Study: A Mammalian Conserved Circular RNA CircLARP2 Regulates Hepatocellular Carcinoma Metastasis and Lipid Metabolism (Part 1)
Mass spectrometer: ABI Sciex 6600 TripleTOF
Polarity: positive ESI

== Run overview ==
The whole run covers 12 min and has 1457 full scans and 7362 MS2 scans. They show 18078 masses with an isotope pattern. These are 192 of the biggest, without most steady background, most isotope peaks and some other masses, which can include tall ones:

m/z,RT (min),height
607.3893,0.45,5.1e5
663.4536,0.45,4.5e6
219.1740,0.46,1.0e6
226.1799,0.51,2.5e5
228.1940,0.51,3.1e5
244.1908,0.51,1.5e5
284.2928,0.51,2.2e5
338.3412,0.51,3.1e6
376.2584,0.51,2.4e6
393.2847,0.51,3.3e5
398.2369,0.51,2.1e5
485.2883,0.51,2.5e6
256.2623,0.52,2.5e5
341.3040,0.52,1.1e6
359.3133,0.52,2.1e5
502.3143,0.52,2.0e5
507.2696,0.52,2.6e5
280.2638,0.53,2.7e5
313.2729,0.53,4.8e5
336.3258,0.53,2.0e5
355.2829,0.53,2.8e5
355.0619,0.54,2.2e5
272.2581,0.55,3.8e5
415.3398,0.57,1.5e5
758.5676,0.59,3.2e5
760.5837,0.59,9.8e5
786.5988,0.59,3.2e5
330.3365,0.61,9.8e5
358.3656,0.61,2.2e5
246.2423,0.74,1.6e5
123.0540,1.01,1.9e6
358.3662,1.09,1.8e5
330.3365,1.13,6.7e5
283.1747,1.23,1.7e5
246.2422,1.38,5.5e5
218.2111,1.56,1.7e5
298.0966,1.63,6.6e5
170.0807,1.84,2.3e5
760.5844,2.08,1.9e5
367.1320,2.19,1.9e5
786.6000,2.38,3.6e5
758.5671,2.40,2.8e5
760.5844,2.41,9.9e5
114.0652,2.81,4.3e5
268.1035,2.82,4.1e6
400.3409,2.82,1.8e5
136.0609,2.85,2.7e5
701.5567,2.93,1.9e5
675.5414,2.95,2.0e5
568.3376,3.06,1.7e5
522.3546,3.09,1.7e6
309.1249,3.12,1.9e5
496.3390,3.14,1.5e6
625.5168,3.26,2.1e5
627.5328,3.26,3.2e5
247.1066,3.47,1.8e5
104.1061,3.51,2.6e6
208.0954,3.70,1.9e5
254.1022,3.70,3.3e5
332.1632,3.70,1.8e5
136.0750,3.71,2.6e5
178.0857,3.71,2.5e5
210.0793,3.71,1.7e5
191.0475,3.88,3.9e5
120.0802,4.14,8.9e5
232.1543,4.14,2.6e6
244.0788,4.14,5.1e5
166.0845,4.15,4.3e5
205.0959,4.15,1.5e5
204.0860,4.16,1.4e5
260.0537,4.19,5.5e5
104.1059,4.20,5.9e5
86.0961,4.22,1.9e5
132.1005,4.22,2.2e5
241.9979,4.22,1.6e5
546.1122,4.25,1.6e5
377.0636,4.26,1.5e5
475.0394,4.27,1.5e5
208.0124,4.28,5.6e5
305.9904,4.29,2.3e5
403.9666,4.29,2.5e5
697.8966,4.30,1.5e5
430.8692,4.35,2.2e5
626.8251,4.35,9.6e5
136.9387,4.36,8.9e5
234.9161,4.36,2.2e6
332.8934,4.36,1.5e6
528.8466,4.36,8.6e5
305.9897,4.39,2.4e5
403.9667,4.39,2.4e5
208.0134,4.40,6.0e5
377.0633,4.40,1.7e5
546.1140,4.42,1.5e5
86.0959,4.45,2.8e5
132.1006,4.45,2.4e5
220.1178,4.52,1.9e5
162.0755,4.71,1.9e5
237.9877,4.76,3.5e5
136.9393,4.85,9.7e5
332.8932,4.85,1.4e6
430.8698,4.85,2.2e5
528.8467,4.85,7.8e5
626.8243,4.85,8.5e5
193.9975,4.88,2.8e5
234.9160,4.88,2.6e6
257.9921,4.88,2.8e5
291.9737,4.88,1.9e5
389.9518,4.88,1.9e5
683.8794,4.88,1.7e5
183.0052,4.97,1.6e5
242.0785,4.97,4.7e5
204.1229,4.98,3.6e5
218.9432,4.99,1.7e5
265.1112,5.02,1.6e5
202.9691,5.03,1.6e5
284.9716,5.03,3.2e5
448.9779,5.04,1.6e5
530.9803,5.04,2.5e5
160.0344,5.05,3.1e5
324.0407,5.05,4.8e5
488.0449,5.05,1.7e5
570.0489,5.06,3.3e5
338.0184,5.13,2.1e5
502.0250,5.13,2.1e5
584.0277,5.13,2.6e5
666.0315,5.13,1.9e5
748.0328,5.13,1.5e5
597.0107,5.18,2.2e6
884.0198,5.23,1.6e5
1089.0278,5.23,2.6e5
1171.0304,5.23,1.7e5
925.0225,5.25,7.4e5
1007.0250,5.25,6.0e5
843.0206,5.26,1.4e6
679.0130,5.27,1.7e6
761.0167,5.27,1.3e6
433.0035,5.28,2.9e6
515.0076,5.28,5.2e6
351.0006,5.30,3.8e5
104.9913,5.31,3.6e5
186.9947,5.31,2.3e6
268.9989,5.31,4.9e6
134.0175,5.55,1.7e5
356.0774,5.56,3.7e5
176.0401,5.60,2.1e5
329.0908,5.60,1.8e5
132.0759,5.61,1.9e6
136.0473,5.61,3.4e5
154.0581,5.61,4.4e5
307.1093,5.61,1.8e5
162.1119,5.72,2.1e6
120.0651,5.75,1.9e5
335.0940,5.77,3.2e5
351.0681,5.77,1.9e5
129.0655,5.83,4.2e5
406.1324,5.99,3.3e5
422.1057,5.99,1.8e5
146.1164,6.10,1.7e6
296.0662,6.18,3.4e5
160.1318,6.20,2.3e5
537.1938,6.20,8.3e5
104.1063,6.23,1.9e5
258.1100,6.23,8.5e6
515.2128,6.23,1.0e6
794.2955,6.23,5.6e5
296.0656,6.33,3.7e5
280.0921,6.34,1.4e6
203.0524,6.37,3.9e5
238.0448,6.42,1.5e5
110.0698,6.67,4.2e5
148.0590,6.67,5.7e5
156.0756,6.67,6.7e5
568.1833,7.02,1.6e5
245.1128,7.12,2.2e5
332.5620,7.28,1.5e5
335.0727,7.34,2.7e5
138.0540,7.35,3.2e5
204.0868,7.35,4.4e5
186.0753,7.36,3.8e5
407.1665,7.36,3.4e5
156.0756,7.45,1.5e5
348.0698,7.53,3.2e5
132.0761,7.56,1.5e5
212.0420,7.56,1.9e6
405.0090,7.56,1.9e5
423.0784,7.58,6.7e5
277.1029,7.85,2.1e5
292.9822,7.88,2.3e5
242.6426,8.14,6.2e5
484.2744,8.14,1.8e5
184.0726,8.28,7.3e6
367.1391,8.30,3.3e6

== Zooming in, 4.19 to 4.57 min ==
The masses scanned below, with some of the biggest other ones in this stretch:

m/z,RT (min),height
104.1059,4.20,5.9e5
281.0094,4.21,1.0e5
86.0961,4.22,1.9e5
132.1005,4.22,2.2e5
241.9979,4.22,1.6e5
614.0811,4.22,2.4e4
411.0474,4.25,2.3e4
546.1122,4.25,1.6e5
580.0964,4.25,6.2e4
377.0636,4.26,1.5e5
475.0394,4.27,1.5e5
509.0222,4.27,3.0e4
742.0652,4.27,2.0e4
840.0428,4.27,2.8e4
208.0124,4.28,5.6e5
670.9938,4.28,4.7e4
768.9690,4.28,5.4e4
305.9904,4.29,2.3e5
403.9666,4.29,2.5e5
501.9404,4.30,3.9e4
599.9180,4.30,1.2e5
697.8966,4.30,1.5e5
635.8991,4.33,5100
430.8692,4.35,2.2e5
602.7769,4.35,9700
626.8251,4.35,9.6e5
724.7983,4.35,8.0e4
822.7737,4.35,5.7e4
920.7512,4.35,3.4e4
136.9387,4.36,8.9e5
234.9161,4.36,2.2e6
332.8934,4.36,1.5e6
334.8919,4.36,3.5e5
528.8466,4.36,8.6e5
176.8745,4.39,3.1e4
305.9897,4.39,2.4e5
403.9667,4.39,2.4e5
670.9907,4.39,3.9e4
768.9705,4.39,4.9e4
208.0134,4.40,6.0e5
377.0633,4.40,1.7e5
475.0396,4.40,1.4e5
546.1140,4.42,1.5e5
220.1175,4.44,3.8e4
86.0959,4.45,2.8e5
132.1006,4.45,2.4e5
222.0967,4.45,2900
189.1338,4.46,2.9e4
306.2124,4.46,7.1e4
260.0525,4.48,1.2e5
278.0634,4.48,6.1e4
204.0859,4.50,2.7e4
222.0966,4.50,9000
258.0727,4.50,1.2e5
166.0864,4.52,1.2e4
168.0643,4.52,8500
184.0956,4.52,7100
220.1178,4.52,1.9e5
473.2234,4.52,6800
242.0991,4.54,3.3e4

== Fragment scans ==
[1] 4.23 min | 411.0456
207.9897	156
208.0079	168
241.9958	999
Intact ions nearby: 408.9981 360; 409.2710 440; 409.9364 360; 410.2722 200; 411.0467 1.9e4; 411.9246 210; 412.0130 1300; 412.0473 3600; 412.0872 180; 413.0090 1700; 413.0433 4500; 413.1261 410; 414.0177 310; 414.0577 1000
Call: Formula candidates: C16H15N2O9S+, score 0.09.

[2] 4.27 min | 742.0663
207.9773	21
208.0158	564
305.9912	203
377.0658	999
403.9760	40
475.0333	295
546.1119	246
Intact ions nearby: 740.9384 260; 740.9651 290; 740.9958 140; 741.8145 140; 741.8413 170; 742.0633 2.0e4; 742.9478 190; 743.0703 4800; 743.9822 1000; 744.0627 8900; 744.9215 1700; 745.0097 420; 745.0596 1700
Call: Formula candidates: C28H25NO21P+, score 0.26.

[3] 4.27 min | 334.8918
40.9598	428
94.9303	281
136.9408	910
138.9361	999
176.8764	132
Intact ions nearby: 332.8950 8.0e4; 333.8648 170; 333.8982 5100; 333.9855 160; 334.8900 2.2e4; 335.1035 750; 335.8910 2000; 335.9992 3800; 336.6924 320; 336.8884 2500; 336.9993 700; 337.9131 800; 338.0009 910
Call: Reads as inorganic or metal-containing ion.

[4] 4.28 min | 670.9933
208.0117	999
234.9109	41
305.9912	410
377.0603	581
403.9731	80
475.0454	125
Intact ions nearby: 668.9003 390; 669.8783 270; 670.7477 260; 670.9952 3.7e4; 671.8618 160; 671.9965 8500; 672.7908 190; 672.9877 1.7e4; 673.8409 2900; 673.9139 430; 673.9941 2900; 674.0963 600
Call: Formula candidates: C24H16O21P+, score 0.25.

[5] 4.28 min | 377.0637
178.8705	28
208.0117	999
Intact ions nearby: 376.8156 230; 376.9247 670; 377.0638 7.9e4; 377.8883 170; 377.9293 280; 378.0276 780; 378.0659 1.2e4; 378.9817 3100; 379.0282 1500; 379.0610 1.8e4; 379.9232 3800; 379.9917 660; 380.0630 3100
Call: Formula candidates: C13H17N2O9S+, score 0.19; C16H13N2O9+, score 0.11.

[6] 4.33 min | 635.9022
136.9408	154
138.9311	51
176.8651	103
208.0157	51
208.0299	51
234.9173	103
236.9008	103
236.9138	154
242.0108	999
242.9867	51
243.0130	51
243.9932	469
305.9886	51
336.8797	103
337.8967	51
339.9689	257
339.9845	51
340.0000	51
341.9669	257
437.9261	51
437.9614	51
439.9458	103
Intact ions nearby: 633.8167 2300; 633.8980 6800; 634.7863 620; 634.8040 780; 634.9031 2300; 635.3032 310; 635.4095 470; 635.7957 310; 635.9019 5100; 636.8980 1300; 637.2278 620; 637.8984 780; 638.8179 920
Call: Reads as inorganic or metal-containing ion.

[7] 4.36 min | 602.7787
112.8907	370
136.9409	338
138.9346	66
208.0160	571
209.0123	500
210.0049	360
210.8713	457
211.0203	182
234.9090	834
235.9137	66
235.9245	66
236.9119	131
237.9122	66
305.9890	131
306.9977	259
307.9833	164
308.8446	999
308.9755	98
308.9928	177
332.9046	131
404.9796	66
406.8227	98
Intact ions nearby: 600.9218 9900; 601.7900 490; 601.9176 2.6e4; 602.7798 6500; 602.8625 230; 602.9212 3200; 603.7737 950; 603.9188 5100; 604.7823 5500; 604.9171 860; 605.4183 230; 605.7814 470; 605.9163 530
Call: Reads as inorganic or metal-containing ion.

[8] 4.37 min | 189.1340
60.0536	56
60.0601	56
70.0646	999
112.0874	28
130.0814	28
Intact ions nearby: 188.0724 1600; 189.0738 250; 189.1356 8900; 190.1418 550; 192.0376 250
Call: Ion C7H17N4O2+, likely [M+H]+ of C7H16N4O2; structure open. Likely class: Carboxylic acids and derivatives.
Ranked candidates for C7H16N4O2 [M+H]+:
  Arginine methyl ester, COC(=O)C(N)CCCN=C(N)N: 0.13
  not listed: 0.87
Peak assignments:
  m/z 70.0646 C4H8N+

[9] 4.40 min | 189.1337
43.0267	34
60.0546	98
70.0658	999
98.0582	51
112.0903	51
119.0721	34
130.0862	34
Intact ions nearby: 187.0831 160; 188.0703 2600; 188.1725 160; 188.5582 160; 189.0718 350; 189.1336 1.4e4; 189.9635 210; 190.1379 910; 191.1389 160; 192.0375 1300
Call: Ion formula C7H17N4O2+; adduct and structure open. Likely class: Carboxylic acids and derivatives.
Peak assignments:
  m/z 70.0658 C4H8N+

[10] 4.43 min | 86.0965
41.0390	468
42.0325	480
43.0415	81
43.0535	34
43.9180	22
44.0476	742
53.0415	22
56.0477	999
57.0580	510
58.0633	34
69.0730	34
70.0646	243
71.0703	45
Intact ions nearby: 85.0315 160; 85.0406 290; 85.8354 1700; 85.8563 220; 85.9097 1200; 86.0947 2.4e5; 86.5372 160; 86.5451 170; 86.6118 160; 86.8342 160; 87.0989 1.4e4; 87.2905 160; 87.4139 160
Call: Ion C5H12N+, likely [M+H]+ of C5H11N; structure open. Some main peaks are unassigned, so the spectrum may be mixed.

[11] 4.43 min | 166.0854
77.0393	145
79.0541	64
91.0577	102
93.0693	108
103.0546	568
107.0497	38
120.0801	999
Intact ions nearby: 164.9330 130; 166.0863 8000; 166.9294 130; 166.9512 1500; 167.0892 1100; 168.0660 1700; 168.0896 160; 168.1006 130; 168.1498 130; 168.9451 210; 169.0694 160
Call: [M+H]+, C9H11NO2, NC(Cc1ccccc1)C(=O)O, Phenylalanine [level 2].
Peak assignments:
  m/z 77.0393 C6H5+ phenyl
  m/z 79.0541 C6H7+ (*c1ccccc1)
  m/z 93.0693 C7H9+ (*Cc1ccccc1)
  m/z 103.0546 C8H7+ (loss of CH5NO2)
  m/z 107.0497 C7H7O+ (loss of C2H5NO)
  m/z 120.0801 C8H10N+ phenylalanine immonium

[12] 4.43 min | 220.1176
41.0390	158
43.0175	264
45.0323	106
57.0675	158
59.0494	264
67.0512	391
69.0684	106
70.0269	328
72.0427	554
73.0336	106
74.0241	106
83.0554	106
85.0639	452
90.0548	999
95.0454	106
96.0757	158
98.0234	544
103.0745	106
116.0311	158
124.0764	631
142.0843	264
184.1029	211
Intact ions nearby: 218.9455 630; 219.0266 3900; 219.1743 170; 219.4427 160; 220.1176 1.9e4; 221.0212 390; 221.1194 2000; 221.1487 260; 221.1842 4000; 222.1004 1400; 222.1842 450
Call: [M+H]+ of pantothenic acid (C9H17NO5); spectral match. CC(C)(CO)C(O)C(=O)NCCC(=O)O.
Peak assignments:
  m/z 41.0390 C3H5+
  m/z 43.0175 C2H3O+
  m/z 45.0323 C2H5O+
  m/z 59.0494 C3H7O+
  m/z 69.0684 C5H9+
  m/z 74.0241 C2H4NO2+
  m/z 85.0639 C5H9O+
  m/z 90.0548 C3H8NO2+
  m/z 98.0234 C4H4NO2+
  m/z 103.0745 C5H11O2+ (*C(O)C(C)(C)CO)
  m/z 124.0764 C7H10NO+

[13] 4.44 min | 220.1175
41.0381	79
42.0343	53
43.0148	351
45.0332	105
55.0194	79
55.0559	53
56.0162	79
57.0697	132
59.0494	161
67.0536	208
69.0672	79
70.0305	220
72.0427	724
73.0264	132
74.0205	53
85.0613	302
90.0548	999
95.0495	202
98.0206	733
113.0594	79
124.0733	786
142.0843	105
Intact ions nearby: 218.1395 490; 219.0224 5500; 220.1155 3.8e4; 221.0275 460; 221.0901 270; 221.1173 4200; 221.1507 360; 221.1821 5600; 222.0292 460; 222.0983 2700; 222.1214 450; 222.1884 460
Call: pantothenic acid, C9H17NO5, [M+H]+, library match (level 2). SMILES CC(C)(CO)C(O)C(=O)NCCC(=O)O.
Peak assignments:
  m/z 41.0381 C3H5+
  m/z 42.0343 C2H4N+
  m/z 45.0332 C2H5O+
  m/z 55.0194 C3H3O+
  m/z 57.0697 C4H9+
  m/z 59.0494 C3H7O+
  m/z 67.0536 C5H7+
  m/z 90.0548 C3H8NO2+
  m/z 95.0495 C6H7O+
  m/z 113.0594 C6H9O2+

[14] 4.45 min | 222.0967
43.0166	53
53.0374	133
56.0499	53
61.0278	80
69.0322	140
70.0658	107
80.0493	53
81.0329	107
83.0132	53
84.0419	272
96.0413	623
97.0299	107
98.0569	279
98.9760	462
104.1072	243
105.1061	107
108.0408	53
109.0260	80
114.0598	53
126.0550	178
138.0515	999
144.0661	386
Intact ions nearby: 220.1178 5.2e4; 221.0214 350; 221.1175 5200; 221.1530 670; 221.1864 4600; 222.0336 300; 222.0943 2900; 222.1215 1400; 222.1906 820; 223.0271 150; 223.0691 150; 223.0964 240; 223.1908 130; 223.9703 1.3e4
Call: Ion C8H16NO6+, likely [M+H]+ of C8H15NO6; structure open.
Ranked candidates for C8H15NO6 [M+H]+:
  N-acetylglucosamine, CC(=O)NC1C(O)OC(CO)C(O)C1O: 0.36
  N-Acetyl-D-Mannosamine, CC(=O)NC(C=O)C(O)C(O)C(O)CO: 0.11
  CC(=O)NC(C(=O)C(O)CO)C(O)CO: 0.04
  not listed: 0.49
Peak assignments:
  m/z 43.0166 C2H3O+
  m/z 53.0374 C4H5+
  m/z 56.0499 C3H6N+
  m/z 61.0278 C2H5O2+
  m/z 69.0322 C4H5O+
  m/z 70.0658 C4H8N+
  m/z 80.0493 C5H6N+
  m/z 81.0329 C5H5O+
  m/z 83.0132 C4H3O2+
  m/z 97.0299 C5H5O2+
  m/z 104.1072 C5H14NO+
  m/z 126.0550 C6H8NO2+
  m/z 144.0661 C6H10NO3+ (loss of C2H6O3)

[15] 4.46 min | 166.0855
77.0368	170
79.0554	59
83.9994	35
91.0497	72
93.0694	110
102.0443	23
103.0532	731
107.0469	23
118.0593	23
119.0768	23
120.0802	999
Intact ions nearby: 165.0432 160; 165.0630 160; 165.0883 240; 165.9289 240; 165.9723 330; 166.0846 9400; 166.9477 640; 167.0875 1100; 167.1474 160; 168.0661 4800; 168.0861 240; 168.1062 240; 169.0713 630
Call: Phenylalanine, C9H11NO2, [M+H]+, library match (level 2). SMILES OC(=O)C(N)Cc1ccccc1.
Peak assignments:
  m/z 79.0554 C6H7+ (*c1ccccc1)
  m/z 93.0694 C7H9+ (*Cc1ccccc1)
  m/z 103.0532 C8H7+ (loss of CH5NO2)
  m/z 120.0802 C8H10N+ phenylalanine immonium

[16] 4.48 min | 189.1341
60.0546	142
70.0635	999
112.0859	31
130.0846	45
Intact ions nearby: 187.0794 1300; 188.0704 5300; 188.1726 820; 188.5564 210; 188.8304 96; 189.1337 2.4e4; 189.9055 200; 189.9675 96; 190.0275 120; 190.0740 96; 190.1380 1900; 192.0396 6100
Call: Ion C7H17N4O2+, likely [M+H]+ of C7H16N4O2; structure open.
Ranked candidates for C7H16N4O2 [M+H]+:
  Arginine methyl ester, COC(=O)C(N)CCCN=C(N)N: 0.13
  not listed: 0.87
Peak assignments:
  m/z 70.0635 C4H8N+

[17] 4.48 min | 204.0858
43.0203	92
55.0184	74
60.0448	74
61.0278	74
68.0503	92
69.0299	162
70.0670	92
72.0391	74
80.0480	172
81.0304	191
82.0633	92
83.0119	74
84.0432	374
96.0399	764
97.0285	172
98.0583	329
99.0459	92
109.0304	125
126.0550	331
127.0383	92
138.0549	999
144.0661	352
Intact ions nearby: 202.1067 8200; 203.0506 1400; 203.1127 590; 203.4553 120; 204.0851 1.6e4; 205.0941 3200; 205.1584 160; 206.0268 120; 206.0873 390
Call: [M+H-H2O]+ of N-acetylglucosamine (C8H15NO6); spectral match. CC(=O)NC1C(O)OC(CO)C(O)C1O Could also be N-Acetyl-D-Mannosamine (CC(=O)NC(C=O)C(O)C(O)C(O)CO).
Peak assignments:
  m/z 55.0184 C3H3O+
  m/z 60.0448 C2H6NO+
  m/z 61.0278 C2H5O2+
  m/z 68.0503 C4H6N+
  m/z 80.0480 C5H6N+
  m/z 83.0119 C4H3O2+
  m/z 84.0432 C4H6NO+
  m/z 97.0285 C5H5O2+
  m/z 126.0550 C6H8NO2+ (loss of C2H6O3)
  m/z 127.0383 C6H7O3+ (loss of C2H7NO2)
  m/z 138.0549 C7H8NO2+
  m/z 144.0661 C6H10NO3+ (loss of C2H4O2)

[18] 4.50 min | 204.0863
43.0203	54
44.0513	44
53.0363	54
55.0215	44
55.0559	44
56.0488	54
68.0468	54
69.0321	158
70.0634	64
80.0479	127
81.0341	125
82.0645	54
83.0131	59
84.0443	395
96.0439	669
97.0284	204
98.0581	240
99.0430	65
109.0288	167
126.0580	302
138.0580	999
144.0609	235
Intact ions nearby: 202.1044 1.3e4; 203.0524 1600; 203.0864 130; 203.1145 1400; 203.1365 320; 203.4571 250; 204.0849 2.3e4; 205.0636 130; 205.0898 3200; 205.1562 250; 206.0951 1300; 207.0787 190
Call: Putatively N-acetylglucosamine (C8H15NO6, [M+H-H2O]+): CC(=O)NC1C(O)OC(CO)C(O)C1O Alternative with the same formula: N-Acetyl-D-Mannosamine (CC(=O)NC(C=O)C(O)C(O)C(O)CO).
Peak assignments:
  m/z 56.0488 C3H6N+
  m/z 69.0321 C4H5O+
  m/z 80.0479 C5H6N+
  m/z 81.0341 C5H5O+
  m/z 82.0645 C5H8N+
  m/z 83.0131 C4H3O2+
  m/z 84.0443 C4H6NO+
  m/z 96.0439 C5H6NO+
  m/z 97.0284 C5H5O2+
  m/z 99.0430 C5H7O2+
  m/z 109.0288 C6H5O2+

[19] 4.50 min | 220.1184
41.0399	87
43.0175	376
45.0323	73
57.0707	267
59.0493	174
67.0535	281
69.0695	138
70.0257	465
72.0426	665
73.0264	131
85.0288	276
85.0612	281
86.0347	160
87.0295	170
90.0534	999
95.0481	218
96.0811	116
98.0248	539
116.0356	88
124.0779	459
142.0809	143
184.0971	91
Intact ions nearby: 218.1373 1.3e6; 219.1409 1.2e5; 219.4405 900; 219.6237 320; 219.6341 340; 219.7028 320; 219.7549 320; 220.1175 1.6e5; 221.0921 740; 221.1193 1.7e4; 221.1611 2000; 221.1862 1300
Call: pantothenic acid, C9H17NO5, [M+H]+, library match (level 2). SMILES CC(C)(CO)C(O)C(=O)NCCC(=O)O.
Peak assignments:
  m/z 41.0399 C3H5+
  m/z 43.0175 C2H3O+
  m/z 45.0323 C2H5O+
  m/z 57.0707 C4H9+
  m/z 59.0493 C3H7O+
  m/z 67.0535 C5H7+
  m/z 69.0695 C5H9+
  m/z 90.0534 C3H8NO2+
  m/z 95.0481 C6H7O+
  m/z 96.0811 C6H10N+
  m/z 98.0248 C4H4NO2+
  m/z 116.0356 C4H6NO3+ (*C(=O)NCCC(=O)O)
  m/z 184.0971 C9H14NO3+ (loss of 2 H2O)

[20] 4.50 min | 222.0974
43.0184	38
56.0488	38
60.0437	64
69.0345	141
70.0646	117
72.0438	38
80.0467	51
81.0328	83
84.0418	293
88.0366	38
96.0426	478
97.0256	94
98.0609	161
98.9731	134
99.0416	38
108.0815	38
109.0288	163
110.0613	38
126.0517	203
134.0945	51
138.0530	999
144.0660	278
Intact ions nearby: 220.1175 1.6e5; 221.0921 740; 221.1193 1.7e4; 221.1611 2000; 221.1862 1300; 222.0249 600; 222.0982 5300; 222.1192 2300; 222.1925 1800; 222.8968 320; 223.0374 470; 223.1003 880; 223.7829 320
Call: Ion C8H16NO6+, likely [M+H]+ of C8H15NO6; structure open. Likely class: Organooxygen compounds.
Ranked candidates for C8H15NO6 [M+H]+:
  N-acetylglucosamine, CC(=O)NC1C(O)OC(CO)C(O)C1O: 0.37
  N-Acetyl-D-Mannosamine, CC(=O)NC(C=O)C(O)C(O)C(O)CO: 0.11
  CC(=O)NC(C(=O)C(O)CO)C(O)CO: 0.04
  not listed: 0.48
Peak assignments:
  m/z 60.0437 C2H6NO+
  m/z 69.0345 C4H5O+
  m/z 70.0646 C4H8N+
  m/z 81.0328 C5H5O+
  m/z 98.0609 C5H8NO+
  m/z 109.0288 C6H5O2+
  m/z 144.0660 C6H10NO3+ (loss of C2H6O3)

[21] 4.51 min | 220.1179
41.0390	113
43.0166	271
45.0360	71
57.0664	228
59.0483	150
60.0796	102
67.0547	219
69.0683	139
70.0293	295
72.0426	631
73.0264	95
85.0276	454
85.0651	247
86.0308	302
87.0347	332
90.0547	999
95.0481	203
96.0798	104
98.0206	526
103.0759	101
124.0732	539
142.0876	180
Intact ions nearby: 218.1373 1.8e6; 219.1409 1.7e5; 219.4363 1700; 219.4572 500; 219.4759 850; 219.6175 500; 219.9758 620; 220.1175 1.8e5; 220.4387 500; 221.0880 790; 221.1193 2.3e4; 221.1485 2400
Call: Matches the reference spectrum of pantothenic acid. Formula C9H17NO5, ion [M+H]+, structure CC(C)(CO)C(O)C(=O)NCCC(=O)O.
Peak assignments:
  m/z 41.0390 C3H5+
  m/z 43.0166 C2H3O+
  m/z 59.0483 C3H7O+
  m/z 67.0547 C5H7+
  m/z 69.0683 C5H9+
  m/z 70.0293 C3H4NO+
  m/z 85.0651 C5H9O+
  m/z 90.0547 C3H8NO2+
  m/z 95.0481 C6H7O+
  m/z 96.0798 C6H10N+
  m/z 103.0759 C5H11O2+ (*C(O)C(C)(C)CO)
  m/z 142.0876 C7H12NO2+ (loss of C2H6O3)

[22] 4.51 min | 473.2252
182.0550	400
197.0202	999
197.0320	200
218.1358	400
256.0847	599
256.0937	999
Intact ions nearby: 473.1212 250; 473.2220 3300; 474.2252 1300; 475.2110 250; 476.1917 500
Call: Tentative composition C20H38KN2O8+. Another ion of the same compound would help confirm this.
Peak assignments:
  m/z 197.0320 C6H10KN2O3+
  m/z 256.0937 C10H19KNO4+

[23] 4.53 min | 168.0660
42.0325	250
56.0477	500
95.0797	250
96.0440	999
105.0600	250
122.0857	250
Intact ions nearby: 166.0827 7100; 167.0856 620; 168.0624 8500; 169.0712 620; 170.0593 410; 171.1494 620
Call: Ion formula C8H10NO3+; adduct and structure open.
Peak assignments:
  m/z 42.0325 C2H4N+
  m/z 96.0440 C5H6NO+ (loss of C3H4O2)

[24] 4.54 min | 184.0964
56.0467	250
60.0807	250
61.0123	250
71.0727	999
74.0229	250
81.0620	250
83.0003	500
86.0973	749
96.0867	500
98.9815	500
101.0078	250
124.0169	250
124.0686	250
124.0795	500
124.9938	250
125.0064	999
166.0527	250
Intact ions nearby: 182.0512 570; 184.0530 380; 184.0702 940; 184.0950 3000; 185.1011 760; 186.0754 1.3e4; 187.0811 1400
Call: Tentative composition C9H14NO3+. Another ion of the same compound would help confirm this. Some main peaks are unassigned, so the spectrum may be mixed.

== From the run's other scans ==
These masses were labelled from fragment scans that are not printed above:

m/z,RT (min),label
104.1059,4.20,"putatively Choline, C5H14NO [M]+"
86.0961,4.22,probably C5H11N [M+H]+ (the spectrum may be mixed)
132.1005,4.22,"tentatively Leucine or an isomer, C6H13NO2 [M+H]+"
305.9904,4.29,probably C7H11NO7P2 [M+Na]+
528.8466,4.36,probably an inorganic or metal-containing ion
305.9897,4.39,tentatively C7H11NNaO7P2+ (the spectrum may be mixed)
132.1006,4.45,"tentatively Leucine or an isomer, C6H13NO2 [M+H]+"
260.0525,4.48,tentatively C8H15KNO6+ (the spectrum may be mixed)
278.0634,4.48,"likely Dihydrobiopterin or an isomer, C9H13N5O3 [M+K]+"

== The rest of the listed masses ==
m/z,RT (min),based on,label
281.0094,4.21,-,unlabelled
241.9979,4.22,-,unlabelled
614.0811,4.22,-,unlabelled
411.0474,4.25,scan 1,unlabelled
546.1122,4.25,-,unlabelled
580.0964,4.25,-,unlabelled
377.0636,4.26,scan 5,unlabelled
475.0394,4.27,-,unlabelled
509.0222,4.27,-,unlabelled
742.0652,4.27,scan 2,unlabelled
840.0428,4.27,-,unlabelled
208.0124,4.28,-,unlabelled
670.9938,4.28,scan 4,unlabelled
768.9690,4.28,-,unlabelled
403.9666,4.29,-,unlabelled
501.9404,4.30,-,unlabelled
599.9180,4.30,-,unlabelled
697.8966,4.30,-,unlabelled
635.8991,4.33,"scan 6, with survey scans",probably an isotope peak of 633.8972
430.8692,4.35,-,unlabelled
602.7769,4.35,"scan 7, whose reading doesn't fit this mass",unlabelled
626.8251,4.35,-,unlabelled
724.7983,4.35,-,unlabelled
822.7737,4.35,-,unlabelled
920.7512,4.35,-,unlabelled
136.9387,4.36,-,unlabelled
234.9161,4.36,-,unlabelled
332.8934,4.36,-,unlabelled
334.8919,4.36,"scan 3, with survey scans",probably an isotope peak of 332.8934
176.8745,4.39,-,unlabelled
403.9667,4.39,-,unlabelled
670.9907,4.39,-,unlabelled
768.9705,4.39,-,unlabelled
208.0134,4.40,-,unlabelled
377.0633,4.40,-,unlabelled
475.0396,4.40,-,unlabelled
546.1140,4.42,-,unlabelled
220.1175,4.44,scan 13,"putatively pantothenic acid, C9H17NO5 [M+H]+"
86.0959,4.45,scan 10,probably C5H11N [M+H]+ (the spectrum may be mixed)
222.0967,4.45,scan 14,probably C8H15NO6 [M+H]+
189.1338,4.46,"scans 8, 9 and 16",probably C7H16N4O2 [M+H]+
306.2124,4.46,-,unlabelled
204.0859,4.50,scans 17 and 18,"putatively N-acetylglucosamine or an isomer, C8H15NO6 [M+H-H2O]+"
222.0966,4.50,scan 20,probably C8H15NO6 [M+H]+
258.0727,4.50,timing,probably [M+K]+ of the molecule that gives 220.1178 (putatively pantothenic acid)
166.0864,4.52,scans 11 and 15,"putatively Phenylalanine, C9H11NO2 [M+H]+"
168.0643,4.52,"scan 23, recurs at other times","C8H10NO3+ (perhaps background, or a peak's tail)"
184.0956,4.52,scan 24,tentatively C9H14NO3+ (the spectrum may be mixed)
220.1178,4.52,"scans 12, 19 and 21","putatively pantothenic acid, C9H17NO5 [M+H]+"
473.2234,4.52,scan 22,tentatively C20H38KN2O8+
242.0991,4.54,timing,probably [M+Na]+ of the molecule that gives 220.1178 (putatively pantothenic acid)

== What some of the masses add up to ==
- At 4.52 min, 3 masses probably come from one molecule, putatively pantothenic acid (C9H17NO5): 220.1178 [M+H]+, 242.0991 [M+Na]+ and 258.0727 [M+K]+.